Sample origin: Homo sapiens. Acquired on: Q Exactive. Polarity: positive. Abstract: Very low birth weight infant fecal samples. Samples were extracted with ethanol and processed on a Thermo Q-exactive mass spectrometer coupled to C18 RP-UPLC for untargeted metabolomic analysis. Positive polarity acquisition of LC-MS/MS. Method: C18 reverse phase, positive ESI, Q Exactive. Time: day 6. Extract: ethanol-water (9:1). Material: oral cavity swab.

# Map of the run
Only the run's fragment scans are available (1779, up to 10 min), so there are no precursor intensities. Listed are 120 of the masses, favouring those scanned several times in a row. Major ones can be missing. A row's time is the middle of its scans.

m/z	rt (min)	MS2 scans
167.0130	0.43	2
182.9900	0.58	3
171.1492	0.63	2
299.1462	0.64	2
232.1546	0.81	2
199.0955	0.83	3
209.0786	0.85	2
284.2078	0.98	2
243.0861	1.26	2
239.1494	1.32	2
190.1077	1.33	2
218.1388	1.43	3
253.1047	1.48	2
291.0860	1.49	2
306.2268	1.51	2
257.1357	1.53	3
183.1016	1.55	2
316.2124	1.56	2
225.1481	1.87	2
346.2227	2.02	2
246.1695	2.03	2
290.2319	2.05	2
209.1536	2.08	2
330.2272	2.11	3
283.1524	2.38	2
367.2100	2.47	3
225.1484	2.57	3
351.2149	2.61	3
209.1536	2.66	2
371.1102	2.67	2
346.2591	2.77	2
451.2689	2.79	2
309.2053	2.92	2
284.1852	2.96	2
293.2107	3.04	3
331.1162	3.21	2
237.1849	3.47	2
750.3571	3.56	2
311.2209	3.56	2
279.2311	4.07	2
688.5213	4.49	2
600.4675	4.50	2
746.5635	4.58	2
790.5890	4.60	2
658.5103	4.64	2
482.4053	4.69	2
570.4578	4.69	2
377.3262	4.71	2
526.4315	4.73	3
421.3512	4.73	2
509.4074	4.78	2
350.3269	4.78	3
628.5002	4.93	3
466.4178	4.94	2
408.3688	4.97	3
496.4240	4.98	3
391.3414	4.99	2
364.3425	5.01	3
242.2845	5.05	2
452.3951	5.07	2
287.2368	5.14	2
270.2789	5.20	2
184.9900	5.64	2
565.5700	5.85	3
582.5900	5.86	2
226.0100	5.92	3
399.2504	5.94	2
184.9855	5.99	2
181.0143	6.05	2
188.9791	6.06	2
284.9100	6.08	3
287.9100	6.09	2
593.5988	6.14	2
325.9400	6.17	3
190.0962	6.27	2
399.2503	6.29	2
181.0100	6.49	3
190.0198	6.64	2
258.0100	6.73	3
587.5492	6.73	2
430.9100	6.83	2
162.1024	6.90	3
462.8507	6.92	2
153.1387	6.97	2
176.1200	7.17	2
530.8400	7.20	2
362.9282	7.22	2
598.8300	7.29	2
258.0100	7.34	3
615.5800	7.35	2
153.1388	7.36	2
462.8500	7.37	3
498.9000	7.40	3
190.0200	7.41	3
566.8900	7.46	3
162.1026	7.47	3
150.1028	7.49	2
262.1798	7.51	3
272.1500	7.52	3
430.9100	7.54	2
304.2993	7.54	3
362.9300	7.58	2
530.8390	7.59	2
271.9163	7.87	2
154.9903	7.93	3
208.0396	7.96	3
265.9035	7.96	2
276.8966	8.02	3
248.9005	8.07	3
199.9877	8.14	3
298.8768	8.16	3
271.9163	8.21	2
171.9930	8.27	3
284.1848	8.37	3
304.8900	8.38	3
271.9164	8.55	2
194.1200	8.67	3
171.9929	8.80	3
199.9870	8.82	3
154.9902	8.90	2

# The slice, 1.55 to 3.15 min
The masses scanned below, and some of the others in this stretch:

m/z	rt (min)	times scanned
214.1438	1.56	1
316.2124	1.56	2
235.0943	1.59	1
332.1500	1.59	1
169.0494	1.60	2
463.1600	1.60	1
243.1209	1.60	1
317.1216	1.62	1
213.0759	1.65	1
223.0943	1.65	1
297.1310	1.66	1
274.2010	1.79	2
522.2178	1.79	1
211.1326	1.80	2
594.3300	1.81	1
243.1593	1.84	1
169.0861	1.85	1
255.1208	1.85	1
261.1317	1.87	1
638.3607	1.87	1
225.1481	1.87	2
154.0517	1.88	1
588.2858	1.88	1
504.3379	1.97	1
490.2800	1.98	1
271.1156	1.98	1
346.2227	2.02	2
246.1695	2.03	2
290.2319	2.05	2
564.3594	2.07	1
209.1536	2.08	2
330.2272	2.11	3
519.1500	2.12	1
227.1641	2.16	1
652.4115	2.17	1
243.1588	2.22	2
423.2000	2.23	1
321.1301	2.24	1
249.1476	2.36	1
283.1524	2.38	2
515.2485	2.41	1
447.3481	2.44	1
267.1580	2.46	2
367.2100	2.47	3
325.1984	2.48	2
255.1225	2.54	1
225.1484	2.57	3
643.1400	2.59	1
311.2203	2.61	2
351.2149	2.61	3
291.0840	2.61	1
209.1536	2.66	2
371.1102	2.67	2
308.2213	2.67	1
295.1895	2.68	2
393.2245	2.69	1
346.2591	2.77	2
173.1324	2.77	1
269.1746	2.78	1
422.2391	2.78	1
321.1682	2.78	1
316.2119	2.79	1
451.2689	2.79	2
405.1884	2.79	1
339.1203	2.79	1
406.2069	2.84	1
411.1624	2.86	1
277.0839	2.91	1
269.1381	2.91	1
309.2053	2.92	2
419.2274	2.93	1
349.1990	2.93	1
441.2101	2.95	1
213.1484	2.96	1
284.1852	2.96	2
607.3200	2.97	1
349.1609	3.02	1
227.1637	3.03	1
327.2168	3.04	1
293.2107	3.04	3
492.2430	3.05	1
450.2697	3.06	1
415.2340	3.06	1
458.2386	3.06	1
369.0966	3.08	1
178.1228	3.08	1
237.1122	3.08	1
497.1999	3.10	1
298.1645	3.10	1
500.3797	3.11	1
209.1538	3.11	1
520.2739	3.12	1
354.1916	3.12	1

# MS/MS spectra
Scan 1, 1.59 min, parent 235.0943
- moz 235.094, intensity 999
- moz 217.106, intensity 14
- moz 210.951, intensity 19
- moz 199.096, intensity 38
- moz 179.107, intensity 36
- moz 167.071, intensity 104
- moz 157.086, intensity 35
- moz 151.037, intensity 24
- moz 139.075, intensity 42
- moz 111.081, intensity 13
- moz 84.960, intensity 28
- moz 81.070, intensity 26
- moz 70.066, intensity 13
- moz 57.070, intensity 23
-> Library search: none. Formula: undetermined. Low-mass fragments fit 81.070 C6H9+, 70.066 C4H8N+, 57.070 C4H9+.

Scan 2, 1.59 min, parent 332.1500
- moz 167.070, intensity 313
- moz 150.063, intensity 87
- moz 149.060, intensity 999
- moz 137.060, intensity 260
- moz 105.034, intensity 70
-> Tentatively Diethylene glycol dibenzoate, O=C(OCCOCCOC(=O)c1ccccc1)c1ccccc1 (C18H18O5, [M+NH4]+). Estimated probability 0.67.
Fragment ions:
105.034 C7H5O+
137.060 C8H9O2+
149.060 C9H9O2+
167.070 C9H11O3+
Possible structures for C18H18O5 [M+NH4]+ (probability):
67% Diethylene glycol dibenzoate, O=C(OCCOCCOC(=O)c1ccccc1)c1ccccc1
33% something else

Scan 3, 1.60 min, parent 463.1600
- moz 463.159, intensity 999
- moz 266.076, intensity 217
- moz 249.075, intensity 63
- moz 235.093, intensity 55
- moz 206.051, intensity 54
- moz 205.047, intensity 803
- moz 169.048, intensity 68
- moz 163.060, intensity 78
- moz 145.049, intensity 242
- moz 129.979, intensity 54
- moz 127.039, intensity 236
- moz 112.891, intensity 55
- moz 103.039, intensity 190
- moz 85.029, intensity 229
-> Tentatively COc1cc(C(O)C(CO)Oc2c(OC)cc(C(O)C(O)CO)cc2OC)ccc1O (C21H28O10, [M+Na]+). This scan alone may not settle the call. Estimated probability 0.54.
Fragment ions:
85.029 C4H5O2+
103.039 C4H7O3+
127.039 C6H7O3+
145.049 C6H9O4+
163.060 C6H11O5+
169.048 C6H10NaO4+
205.047 C9H10NaO4+
235.093 C11H16NaO4+
463.159 precursor
Possible structures for C21H28O10 [M+Na]+ (probability):
54% COc1cc(C(O)C(CO)Oc2c(OC)cc(C(O)C(O)CO)cc2OC)ccc1O
46% something else

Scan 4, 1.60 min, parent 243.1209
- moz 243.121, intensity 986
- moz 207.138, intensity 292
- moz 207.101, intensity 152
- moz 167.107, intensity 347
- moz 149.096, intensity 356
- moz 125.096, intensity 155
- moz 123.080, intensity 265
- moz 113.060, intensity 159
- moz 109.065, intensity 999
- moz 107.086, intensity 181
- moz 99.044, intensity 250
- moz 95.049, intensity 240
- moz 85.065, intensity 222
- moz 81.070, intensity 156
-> Tentative composition C12H19O5+. This spectrum alone may not be enough to confirm it. Estimated probability 0.57.
Fragment ions:
81.070 C6H9+
85.065 C5H9O+
95.049 C6H7O+
99.044 C5H7O2+
107.086 C8H11+
109.065 C7H9O+
113.060 C6H9O2+
123.080 C8H11O+
125.096 C8H13O+
149.096 C10H13O+
167.107 C10H15O2+
207.101 C12H15O3+
243.121 precursor

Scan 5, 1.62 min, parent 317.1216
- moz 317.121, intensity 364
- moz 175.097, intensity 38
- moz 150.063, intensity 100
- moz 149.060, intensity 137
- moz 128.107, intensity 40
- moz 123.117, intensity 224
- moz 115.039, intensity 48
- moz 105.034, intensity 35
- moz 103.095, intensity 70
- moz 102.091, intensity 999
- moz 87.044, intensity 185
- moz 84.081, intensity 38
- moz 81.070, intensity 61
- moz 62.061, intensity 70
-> Tentative composition C14H21O8+. This scan alone may not settle the call.

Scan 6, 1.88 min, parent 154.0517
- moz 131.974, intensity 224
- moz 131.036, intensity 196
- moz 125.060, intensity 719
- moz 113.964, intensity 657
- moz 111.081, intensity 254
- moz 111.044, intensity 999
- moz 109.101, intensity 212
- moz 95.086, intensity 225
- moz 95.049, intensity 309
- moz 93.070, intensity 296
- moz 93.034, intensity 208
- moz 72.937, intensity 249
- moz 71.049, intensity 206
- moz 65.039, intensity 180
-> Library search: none. Formula: undetermined. Low-mass fragments fit 65.039 C5H5+.

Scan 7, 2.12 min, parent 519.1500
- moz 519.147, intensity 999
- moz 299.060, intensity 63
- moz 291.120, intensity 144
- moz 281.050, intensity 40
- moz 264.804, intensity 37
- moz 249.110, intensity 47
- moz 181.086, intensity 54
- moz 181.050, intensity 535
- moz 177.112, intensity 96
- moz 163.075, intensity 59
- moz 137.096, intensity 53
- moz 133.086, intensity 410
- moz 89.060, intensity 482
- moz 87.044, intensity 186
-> Likely formula C23H28O12 ([M+Na]+, ion C23H28NaO12+). Estimated probability 0.87.
Fragment ions:
87.044 C4H7O2+
89.060 C4H9O2+
133.086 C6H13O3+
137.096 C9H13O+
163.075 C10H11O2+
177.112 C8H17O4+
181.050 C9H9O4+
181.086 C10H13O3+
291.120 C14H20NaO5+
519.147 precursor
Possible structures for C23H28O12 [M+Na]+ (probability):
18% COc1cc(CO)ccc1OC1OC(COC(=O)c2cc(OC)c(O)c(OC)c2)C(O)C(O)C1O
11% COc1cc(C(=O)OCC2OC(Oc3ccc(CCO)cc3O)C(O)C(O)C2O)cc(OC)c1O
4% COc1cc(C(=O)OCC2OC(Oc3cc(CCO)ccc3O)C(O)C(O)C2O)cc(OC)c1O
4% COc1cc(C(=O)OCC2OC(OCCc3ccc(O)c(O)c3)C(O)C(O)C2O)cc(OC)c1O
63% something else

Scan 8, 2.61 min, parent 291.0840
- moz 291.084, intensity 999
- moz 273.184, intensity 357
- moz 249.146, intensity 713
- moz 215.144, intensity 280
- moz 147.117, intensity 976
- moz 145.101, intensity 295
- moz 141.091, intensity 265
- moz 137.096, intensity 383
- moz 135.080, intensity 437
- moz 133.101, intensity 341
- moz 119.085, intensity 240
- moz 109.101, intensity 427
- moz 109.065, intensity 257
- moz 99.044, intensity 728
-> Tentative composition C13H16NaO6+. Estimated probability 0.63.
Fragment ions:
99.044 C5H7O2+
109.065 C7H9O+
109.101 C8H13+
119.085 C9H11+
133.101 C10H13+
135.080 C9H11O+
137.096 C9H13O+
141.091 C8H13O2+
145.101 C11H13+
291.084 precursor

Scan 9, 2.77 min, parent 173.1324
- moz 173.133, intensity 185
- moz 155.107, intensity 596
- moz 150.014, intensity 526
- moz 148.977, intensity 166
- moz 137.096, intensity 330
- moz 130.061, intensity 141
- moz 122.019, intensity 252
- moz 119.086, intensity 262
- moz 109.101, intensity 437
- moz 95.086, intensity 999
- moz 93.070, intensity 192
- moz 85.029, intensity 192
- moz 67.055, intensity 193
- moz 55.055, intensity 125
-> Tentative composition C13H17+. Estimated probability 0.72.
Fragment ions:
55.055 C4H7+
67.055 C5H7+
93.070 C7H9+
95.086 C7H11+
109.101 C8H13+
119.086 C9H11+
173.133 precursor

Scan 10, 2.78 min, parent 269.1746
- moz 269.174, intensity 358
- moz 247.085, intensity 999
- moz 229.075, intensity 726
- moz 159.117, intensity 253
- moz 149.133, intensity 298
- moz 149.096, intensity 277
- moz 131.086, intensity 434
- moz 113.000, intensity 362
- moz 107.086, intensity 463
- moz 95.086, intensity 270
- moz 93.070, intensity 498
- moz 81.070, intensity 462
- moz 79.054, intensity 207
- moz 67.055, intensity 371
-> Composition C15H25O4+; not identified further. Estimated probability 1.00.
Fragment ions:
67.055 C5H7+
79.054 C6H7+
81.070 C6H9+
93.070 C7H9+
95.086 C7H11+
107.086 C8H11+
131.086 C10H11+
149.096 C10H13O+
149.133 C11H17+
159.117 C12H15+
269.174 precursor

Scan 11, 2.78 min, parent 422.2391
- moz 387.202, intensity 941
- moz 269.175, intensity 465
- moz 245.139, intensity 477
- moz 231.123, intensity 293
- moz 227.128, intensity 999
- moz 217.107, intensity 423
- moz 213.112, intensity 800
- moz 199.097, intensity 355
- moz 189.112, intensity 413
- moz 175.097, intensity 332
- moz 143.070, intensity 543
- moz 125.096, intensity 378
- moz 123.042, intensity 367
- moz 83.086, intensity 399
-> Tentative composition C19H36NO9+.
Fragment ions:
83.086 C6H11+
125.096 C8H13O+
143.070 C7H11O3+
175.097 C8H15O4+
189.112 C9H17O4+
199.097 C10H15O4+
213.112 C11H17O4+
217.107 C10H17O5+
227.128 C12H19O4+
231.123 C11H19O5+
245.139 C12H21O5+
269.175 C15H25O4+
387.202 C19H31O8+

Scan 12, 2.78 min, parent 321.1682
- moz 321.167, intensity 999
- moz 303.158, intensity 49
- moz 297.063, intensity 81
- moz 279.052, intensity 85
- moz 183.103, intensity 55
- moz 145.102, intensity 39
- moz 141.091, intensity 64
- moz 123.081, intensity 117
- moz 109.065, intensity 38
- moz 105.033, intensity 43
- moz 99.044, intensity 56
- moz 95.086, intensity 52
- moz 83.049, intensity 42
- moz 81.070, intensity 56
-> Tentative composition C18H25O5+. This scan alone may not settle the call. Estimated probability 0.79.
Fragment ions:
81.070 C6H9+
83.049 C5H7O+
95.086 C7H11+
99.044 C5H7O2+
105.033 C7H5O+
109.065 C7H9O+
123.081 C8H11O+
141.091 C8H13O2+
145.102 C11H13+
183.103 C10H15O3+
303.158 C18H23O4+
321.167 precursor

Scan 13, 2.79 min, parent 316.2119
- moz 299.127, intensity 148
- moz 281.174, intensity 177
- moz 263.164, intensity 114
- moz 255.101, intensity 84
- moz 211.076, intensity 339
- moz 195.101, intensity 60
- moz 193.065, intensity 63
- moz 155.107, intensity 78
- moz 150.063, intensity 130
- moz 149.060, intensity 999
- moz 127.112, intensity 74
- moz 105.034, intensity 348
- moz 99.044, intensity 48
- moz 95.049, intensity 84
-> Likely formula C16H26O5 ([M+NH4]+, ion C16H30NO5+). Estimated probability 0.77.
Fragment ions:
95.049 C6H7O+
99.044 C5H7O2+
105.034 C7H5O+
127.112 C8H15O+
149.060 C9H9O2+
155.107 C9H15O2+
263.164 C16H23O3+
281.174 C16H25O4+

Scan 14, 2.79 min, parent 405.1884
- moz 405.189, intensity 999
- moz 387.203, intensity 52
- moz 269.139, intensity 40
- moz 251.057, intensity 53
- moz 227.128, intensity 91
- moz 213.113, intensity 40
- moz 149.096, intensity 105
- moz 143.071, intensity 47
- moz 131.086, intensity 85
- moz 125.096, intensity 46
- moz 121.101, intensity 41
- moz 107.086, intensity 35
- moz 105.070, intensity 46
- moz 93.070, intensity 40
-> Tentative composition C22H29O7+. This scan alone may not settle the call. Estimated probability 0.69.
Fragment ions:
93.070 C7H9+
105.070 C8H9+
107.086 C8H11+
121.101 C9H13+
125.096 C8H13O+
131.086 C10H11+
143.071 C7H11O3+
149.096 C10H13O+
213.113 C11H17O4+
227.128 C12H19O4+
251.057 C12H11O6+
269.139 C14H21O5+
405.189 precursor

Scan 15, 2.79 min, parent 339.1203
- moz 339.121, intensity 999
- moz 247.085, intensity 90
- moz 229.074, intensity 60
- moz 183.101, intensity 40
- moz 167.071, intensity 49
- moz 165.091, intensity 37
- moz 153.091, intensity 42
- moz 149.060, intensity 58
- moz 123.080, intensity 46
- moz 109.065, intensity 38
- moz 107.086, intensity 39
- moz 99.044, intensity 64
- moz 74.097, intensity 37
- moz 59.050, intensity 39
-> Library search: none. Ranked ion formulas (unconfirmed): C15H19N2O7+ 0.10. Low-mass fragments fit 107.086 C8H11+, 74.097 C4H12N+, 59.050 C3H7O+.

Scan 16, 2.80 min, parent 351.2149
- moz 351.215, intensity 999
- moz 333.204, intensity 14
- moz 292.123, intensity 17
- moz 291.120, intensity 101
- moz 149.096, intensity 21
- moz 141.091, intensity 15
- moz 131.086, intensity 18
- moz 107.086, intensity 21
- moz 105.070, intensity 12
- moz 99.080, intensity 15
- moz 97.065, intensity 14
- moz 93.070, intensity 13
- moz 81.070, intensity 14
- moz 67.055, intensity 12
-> Composition C20H31O5+; not identified further. This scan alone may not settle the call. Estimated probability 0.95.
Fragment ions:
67.055 C5H7+
81.070 C6H9+
93.070 C7H9+
97.065 C6H9O+
99.080 C6H11O+
105.070 C8H9+
107.086 C8H11+
131.086 C10H11+
141.091 C8H13O2+
149.096 C10H13O+
333.204 C20H29O4+
351.215 precursor

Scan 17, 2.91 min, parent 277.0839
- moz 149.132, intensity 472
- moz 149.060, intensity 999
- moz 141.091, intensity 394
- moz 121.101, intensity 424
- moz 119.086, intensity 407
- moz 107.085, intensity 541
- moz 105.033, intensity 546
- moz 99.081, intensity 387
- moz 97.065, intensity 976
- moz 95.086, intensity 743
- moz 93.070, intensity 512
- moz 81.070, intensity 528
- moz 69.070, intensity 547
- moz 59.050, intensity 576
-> Tentative composition C13H18KO4+. Another ion of the same compound would help confirm this. Estimated probability 0.70.
Fragment ions:
59.050 C3H7O+
69.070 C5H9+
81.070 C6H9+
93.070 C7H9+
95.086 C7H11+
97.065 C6H9O+
99.081 C6H11O+
105.033 C7H5O+
107.085 C8H11+
119.086 C9H11+
121.101 C9H13+
141.091 C8H13O2+
149.060 C9H9O2+
149.132 C11H17+

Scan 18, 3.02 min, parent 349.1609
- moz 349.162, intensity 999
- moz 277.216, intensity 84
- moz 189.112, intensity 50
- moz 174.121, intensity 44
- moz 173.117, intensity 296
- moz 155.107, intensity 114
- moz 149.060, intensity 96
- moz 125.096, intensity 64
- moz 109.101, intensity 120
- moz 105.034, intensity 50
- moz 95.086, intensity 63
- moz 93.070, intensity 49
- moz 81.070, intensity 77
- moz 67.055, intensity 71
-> Tentative composition C17H26NaO6+. Estimated probability 0.51.
Fragment ions:
67.055 C5H7+
81.070 C6H9+
93.070 C7H9+
95.086 C7H11+
105.034 C7H5O+
109.101 C8H13+
125.096 C8H13O+
149.060 C9H9O2+
155.107 C9H15O2+
173.117 C9H17O3+
189.112 C9H17O4+
349.162 precursor
Possible structures for C17H26O6 [M+Na]+ (probability):
49% 2-[2-[2-(2-ethoxyethoxy)ethoxy]ethoxy]ethyl benzoate, CCOCCOCCOCCOCCOC(=O)c1ccccc1
51% something else

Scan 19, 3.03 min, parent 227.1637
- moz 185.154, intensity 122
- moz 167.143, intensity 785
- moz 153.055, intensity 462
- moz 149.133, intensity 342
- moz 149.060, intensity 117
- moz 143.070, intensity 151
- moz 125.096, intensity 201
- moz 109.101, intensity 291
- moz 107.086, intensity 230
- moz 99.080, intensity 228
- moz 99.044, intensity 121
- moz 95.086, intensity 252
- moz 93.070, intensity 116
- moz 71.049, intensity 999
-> Likely formula C13H22O3 ([M+H]+, ion C13H23O3+). Estimated probability 0.78.
Fragment ions:
71.049 C4H7O+
93.070 C7H9+
95.086 C7H11+
99.044 C5H7O2+
99.080 C6H11O+
107.086 C8H11+
109.101 C8H13+
125.096 C8H13O+
143.070 C7H11O3+
149.133 C11H17+
167.143 C11H19O+
185.154 C11H21O2+

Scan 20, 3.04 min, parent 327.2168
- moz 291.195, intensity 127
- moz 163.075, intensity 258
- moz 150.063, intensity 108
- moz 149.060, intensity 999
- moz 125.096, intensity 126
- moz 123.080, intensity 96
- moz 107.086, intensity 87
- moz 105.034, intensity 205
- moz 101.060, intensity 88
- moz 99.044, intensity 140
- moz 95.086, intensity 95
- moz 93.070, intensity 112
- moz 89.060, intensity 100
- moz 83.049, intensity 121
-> Composition C18H31O5+; not identified further. This scan alone may not settle the call. Estimated probability 0.98.
Fragment ions:
83.049 C5H7O+
93.070 C7H9+
95.086 C7H11+
99.044 C5H7O2+
101.060 C5H9O2+
105.034 C7H5O+
107.086 C8H11+
123.080 C8H11O+
125.096 C8H13O+
149.060 C9H9O2+
163.075 C10H11O2+
291.195 C18H27O3+

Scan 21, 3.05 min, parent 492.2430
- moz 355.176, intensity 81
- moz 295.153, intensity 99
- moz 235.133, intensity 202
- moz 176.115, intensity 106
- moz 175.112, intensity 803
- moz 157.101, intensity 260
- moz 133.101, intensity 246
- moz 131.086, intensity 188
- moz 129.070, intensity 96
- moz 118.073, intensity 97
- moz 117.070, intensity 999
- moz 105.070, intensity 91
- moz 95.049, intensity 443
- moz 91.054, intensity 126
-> Likely formula C22H34O11 ([M+NH4]+, ion C22H38NO11+). Estimated probability 0.89.
Fragment ions:
91.054 C7H7+
95.049 C6H7O+
105.070 C8H9+
117.070 C9H9+
129.070 C10H9+
131.086 C10H11+
133.101 C10H13+
157.101 C12H13+
175.112 C12H15O+
235.133 C14H19O3+
295.153 C16H23O5+
355.176 C18H27O7+

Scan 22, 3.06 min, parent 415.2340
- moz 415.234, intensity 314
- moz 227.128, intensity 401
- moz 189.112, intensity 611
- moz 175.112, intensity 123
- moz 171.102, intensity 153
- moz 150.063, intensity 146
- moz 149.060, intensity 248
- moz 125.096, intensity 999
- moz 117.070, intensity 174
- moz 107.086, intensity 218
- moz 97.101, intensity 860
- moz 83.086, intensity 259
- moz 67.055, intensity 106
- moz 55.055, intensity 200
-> Tentative composition C21H35O8+. Estimated probability 0.67.
Fragment ions:
55.055 C4H7+
67.055 C5H7+
83.086 C6H11+
97.101 C7H13+
107.086 C8H11+
117.070 C9H9+
125.096 C8H13O+
149.060 C9H9O2+
171.102 C9H15O3+
175.112 C12H15O+
189.112 C9H17O4+
227.128 C12H19O4+
415.234 precursor

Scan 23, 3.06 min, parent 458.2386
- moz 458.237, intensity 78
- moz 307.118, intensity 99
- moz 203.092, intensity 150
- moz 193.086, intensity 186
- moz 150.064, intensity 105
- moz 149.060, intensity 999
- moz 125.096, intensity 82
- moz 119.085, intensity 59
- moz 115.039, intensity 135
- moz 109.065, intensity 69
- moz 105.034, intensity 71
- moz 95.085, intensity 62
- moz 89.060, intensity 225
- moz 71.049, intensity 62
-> Likely formula C22H32O9 ([M+NH4]+, ion C22H36NO9+). Estimated probability 0.87.
Fragment ions:
71.049 C4H7O+
89.060 C4H9O2+
95.085 C7H11+
105.034 C7H5O+
109.065 C7H9O+
115.039 C5H7O3+
119.085 C9H11+
125.096 C8H13O+
149.060 C9H9O2+
193.086 C11H13O3+
203.092 C9H15O5+
458.237 precursor

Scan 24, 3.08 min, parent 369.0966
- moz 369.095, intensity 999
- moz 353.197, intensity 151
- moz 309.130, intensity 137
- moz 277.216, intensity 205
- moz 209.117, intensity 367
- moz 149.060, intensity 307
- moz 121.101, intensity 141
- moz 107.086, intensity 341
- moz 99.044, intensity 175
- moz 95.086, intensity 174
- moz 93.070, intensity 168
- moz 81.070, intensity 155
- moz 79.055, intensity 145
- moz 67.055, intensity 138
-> Tentative composition C20H17O7+. This spectrum alone may not be enough to confirm it.

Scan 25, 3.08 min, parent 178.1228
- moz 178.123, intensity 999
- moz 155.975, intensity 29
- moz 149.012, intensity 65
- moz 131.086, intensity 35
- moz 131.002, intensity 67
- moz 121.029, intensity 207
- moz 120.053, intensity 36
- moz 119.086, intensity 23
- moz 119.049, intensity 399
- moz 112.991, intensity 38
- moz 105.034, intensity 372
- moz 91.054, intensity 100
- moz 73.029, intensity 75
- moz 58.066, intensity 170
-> Composition C11H16NO+; not identified further. This scan alone may not settle the call. Estimated probability 0.98.
Fragment ions:
58.066 C3H8N+
91.054 C7H7+
105.034 C7H5O+
119.049 C8H7O+
119.086 C9H11+
131.086 C10H11+
178.123 precursor
Possible structures for C11H16NO [M]+ (probability):
35% trimethyl(phenacyl)azanium, C[N+](C)(C)CC(=O)c1ccccc1
5% (2-formylphenyl)methyl-trimethylazanium, C[N+](C)(C)Cc1ccccc1C=O
4% (3-formylphenyl)methyl-trimethylazanium, C[N+](C)(C)Cc1cccc(C=O)c1
56% something else

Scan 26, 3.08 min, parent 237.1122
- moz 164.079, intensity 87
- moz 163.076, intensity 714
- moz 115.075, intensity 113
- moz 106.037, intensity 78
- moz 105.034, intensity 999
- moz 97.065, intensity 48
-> Likely formula C13H16O4 ([M+H]+, ion C13H17O4+). Estimated probability 0.86. Class: Benzene and substituted derivatives. This scan alone may not settle the call.
Fragment ions:
97.065 C6H9O+
105.034 C7H5O+
115.075 C6H11O2+
163.076 C10H11O2+

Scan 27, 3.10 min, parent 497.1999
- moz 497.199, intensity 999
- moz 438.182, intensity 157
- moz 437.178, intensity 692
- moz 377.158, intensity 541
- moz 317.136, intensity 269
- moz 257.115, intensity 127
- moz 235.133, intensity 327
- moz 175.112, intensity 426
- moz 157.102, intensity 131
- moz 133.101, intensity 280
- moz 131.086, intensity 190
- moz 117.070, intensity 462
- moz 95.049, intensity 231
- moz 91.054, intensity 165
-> Appears at about the same time as scan 21, and together they fit one molecule, C22H34O11, as [M+NH4]+ there and [M+Na]+ here. That would make the ion C22H34NaO11+.
Fragment ions:
91.054 C7H7+
95.049 C6H7O+
117.070 C9H9+
131.086 C10H11+
133.101 C10H13+
157.102 C12H13+
175.112 C12H15O+
235.133 C14H19O3+
317.136 C16H22NaO5+
437.178 C20H30NaO9+
497.199 precursor

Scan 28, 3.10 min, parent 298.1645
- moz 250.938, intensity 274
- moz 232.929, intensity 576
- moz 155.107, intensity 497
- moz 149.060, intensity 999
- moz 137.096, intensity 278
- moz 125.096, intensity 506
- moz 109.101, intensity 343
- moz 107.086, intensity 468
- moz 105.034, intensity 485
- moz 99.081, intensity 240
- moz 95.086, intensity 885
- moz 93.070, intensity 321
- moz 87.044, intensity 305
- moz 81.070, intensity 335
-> Likely formula C15H20O5 ([M+NH4]+, ion C15H24NO5+). Estimated probability 0.77.
Fragment ions:
81.070 C6H9+
87.044 C4H7O2+
93.070 C7H9+
95.086 C7H11+
99.081 C6H11O+
105.034 C7H5O+
107.086 C8H11+
109.101 C8H13+
125.096 C8H13O+
137.096 C9H13O+
149.060 C9H9O2+
155.107 C9H15O2+

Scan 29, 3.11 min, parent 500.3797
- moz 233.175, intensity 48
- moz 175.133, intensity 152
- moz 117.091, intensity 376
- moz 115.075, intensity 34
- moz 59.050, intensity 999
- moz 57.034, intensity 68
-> [M+NH4]+ of C24H50O9, probably PPG (8), CC(O)COC(C)COC(C)COC(C)COC(C)COC(C)COC(C)COC(C)CO. Estimated probability 0.72. Class: Organooxygen compounds.
Fragment ions:
57.034 C3H5O+
59.050 C3H7O+
117.091 C6H13O2+
175.133 C9H19O3+
233.175 C12H25O4+
Possible structures for C24H50O9 [M+NH4]+ (probability):
72% PPG (8), CC(O)COC(C)COC(C)COC(C)COC(C)COC(C)COC(C)COC(C)CO
6% CC(O)COC(C)COC(C)COC(C)COCC(C)OCC(C)OCC(C)OCC(C)O
22% something else

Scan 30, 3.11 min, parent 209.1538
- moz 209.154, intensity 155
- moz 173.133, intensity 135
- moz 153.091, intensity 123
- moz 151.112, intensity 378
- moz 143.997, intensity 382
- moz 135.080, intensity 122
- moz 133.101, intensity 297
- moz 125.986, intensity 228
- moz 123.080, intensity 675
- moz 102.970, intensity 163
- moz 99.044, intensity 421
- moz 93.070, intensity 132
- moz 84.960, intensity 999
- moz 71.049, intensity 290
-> Elutes with scan 19, and the two masses fit one molecule, C13H22O3, as [M+H]+ there and [M+H-H2O]+ here. That would make the ion C13H21O2+.
Fragment ions:
71.049 C4H7O+
93.070 C7H9+
99.044 C5H7O2+
123.080 C8H11O+
133.101 C10H13+
135.080 C9H11O+
151.112 C10H15O+
153.091 C9H13O2+
173.133 C13H17+
209.154 precursor
Possible structures for C13H20O2 [M+H]+ (probability):
25% CC(=O)C=CC12OC1(C)CCCC2(C)C
9% hydroxy-beta-ionone, CC(=O)C=CC1=C(C)CC(O)CC1(C)C
66% something else

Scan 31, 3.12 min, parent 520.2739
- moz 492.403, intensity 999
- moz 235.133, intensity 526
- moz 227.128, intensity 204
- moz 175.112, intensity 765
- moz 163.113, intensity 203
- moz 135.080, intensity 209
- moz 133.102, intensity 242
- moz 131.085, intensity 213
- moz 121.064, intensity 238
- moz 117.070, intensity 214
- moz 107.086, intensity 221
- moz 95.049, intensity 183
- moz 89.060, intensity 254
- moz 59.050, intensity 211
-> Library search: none. Formula: undetermined. Low-mass fragments fit 133.102 C10H13+, 131.085 C10H11+, 117.070 C9H9+, 107.086 C8H11+, 89.060 C4H9O2+, 59.050 C3H7O+.

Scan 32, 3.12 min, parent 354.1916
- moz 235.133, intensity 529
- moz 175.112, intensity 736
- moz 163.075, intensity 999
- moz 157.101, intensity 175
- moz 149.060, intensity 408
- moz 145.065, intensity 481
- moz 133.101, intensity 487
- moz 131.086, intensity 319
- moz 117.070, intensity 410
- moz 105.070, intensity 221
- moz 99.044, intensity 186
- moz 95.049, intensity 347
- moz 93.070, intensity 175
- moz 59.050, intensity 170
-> Composition C18H28NO6+; not identified further. This scan alone may not settle the call. Estimated probability 0.93.
Fragment ions:
59.050 C3H7O+
93.070 C7H9+
95.049 C6H7O+
99.044 C5H7O2+
105.070 C8H9+
117.070 C9H9+
131.086 C10H11+
133.101 C10H13+
145.065 C10H9O+
149.060 C9H9O2+
157.101 C12H13+
163.075 C10H11O2+
175.112 C12H15O+
235.133 C14H19O3+

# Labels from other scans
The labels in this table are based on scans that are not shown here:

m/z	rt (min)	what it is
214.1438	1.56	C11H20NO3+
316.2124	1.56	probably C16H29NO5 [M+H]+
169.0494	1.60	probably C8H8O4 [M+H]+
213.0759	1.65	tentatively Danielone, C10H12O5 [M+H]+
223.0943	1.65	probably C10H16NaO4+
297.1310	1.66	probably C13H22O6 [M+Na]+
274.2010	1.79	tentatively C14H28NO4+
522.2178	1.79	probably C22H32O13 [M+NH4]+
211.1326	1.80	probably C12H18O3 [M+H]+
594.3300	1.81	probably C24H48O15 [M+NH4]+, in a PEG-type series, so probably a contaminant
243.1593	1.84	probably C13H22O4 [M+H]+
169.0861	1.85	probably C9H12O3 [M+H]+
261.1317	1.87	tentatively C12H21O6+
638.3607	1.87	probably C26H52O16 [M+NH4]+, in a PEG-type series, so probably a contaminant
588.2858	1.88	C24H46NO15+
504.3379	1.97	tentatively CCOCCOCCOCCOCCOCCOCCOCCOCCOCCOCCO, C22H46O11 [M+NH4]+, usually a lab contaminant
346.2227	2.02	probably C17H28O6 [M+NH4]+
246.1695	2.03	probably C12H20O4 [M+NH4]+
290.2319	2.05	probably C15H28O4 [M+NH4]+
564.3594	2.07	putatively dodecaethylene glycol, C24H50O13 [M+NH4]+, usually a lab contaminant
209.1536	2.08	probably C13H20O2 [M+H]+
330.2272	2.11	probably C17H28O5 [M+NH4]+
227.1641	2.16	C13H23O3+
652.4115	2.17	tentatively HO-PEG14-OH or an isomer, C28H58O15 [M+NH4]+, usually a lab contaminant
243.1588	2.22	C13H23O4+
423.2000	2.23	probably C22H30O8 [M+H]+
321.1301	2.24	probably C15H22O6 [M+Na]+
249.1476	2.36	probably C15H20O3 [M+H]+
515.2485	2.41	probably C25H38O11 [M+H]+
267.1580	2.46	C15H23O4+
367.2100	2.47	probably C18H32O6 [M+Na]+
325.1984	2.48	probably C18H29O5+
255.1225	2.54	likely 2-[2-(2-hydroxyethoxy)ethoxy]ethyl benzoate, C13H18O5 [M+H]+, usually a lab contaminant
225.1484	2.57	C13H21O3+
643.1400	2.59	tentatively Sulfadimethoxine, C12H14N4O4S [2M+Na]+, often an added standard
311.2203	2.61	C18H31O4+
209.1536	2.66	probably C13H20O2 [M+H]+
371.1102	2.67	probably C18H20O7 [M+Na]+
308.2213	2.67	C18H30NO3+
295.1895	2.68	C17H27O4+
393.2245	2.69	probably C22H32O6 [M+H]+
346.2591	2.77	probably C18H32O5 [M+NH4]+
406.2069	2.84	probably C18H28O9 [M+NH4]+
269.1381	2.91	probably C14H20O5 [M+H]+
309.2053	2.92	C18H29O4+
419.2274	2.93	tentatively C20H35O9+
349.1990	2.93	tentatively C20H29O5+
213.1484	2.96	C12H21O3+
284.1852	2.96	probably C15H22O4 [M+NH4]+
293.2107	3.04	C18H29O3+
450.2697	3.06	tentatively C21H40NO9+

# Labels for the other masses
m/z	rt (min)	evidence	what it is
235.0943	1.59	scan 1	not assigned
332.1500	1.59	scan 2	tentatively Diethylene glycol dibenzoate, C18H18O5 [M+NH4]+, usually a lab contaminant
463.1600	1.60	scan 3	tentatively COc1cc(C(O)C(CO)Oc2c(OC)cc(C(O)C(O)CO)cc2OC)ccc1O, C21H28O10 [M+Na]+
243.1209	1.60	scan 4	tentatively C12H19O5+
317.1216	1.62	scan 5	tentatively C14H21O8+
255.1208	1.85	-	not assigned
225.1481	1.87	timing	probably [M+H-H2O]+ of the molecule that gives 243.1593 (C13H22O4)
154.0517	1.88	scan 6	not assigned
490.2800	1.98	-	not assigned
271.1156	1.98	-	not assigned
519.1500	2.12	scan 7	probably C23H28O12 [M+Na]+
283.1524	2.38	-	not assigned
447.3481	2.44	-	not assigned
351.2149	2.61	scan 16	probably C20H31O5+
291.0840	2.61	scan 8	tentatively C13H16NaO6+
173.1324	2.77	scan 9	tentatively C13H17+
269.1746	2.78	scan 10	C15H25O4+
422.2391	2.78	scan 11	tentatively C19H36NO9+
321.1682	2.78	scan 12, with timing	tentatively C18H25O5+, though it may just be [M+Na]+ of the molecule that gives 316.2119 (C16H26O5)
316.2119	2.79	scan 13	probably C16H26O5 [M+NH4]+
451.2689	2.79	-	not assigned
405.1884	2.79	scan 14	tentatively C22H29O7+
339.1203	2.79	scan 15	not assigned
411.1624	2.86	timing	probably [M+Na]+ of the molecule that gives 406.2069 (C18H28O9)
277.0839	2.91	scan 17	tentatively C13H18KO4+
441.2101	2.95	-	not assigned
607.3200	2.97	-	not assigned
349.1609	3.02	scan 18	tentatively C17H26NaO6+
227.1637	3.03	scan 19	probably C13H22O3 [M+H]+
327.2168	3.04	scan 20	probably C18H31O5+
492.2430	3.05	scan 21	probably C22H34O11 [M+NH4]+
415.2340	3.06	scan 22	tentatively C21H35O8+
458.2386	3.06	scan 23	probably C22H32O9 [M+NH4]+
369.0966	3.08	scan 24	tentatively C20H17O7+
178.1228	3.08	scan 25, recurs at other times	probably C11H16NO+ (perhaps background, or a peak's tail)
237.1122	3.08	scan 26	probably C13H16O4 [M+H]+
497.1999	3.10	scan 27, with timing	probably [M+Na]+ of the molecule that gives 492.2430 (C22H34O11)
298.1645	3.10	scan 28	probably C15H20O5 [M+NH4]+
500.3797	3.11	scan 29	likely PPG (8), C24H50O9 [M+NH4]+, usually a lab contaminant
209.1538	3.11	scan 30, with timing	probably [M+H-H2O]+ of the molecule that gives 227.1637 (C13H22O3)
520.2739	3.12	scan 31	not assigned
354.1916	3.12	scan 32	probably C18H28NO6+

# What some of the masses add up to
- At 1.84 min, 2 masses probably come from one molecule, C13H22O4: 243.1593 [M+H]+ and 225.1481 [M+H-H2O]+.
- At 2.84 min, 2 masses probably come from one molecule, C18H28O9: 406.2069 [M+NH4]+ and 411.1624 [M+Na]+.
- At 3.03 min, 2 masses probably come from one molecule, C13H22O3: 227.1637 [M+H]+ and 209.1538 [M+H-H2O]+.
- At 3.05 min, 2 masses probably come from one molecule, C22H34O11: 492.2430 [M+NH4]+ and 497.1999 [M+Na]+.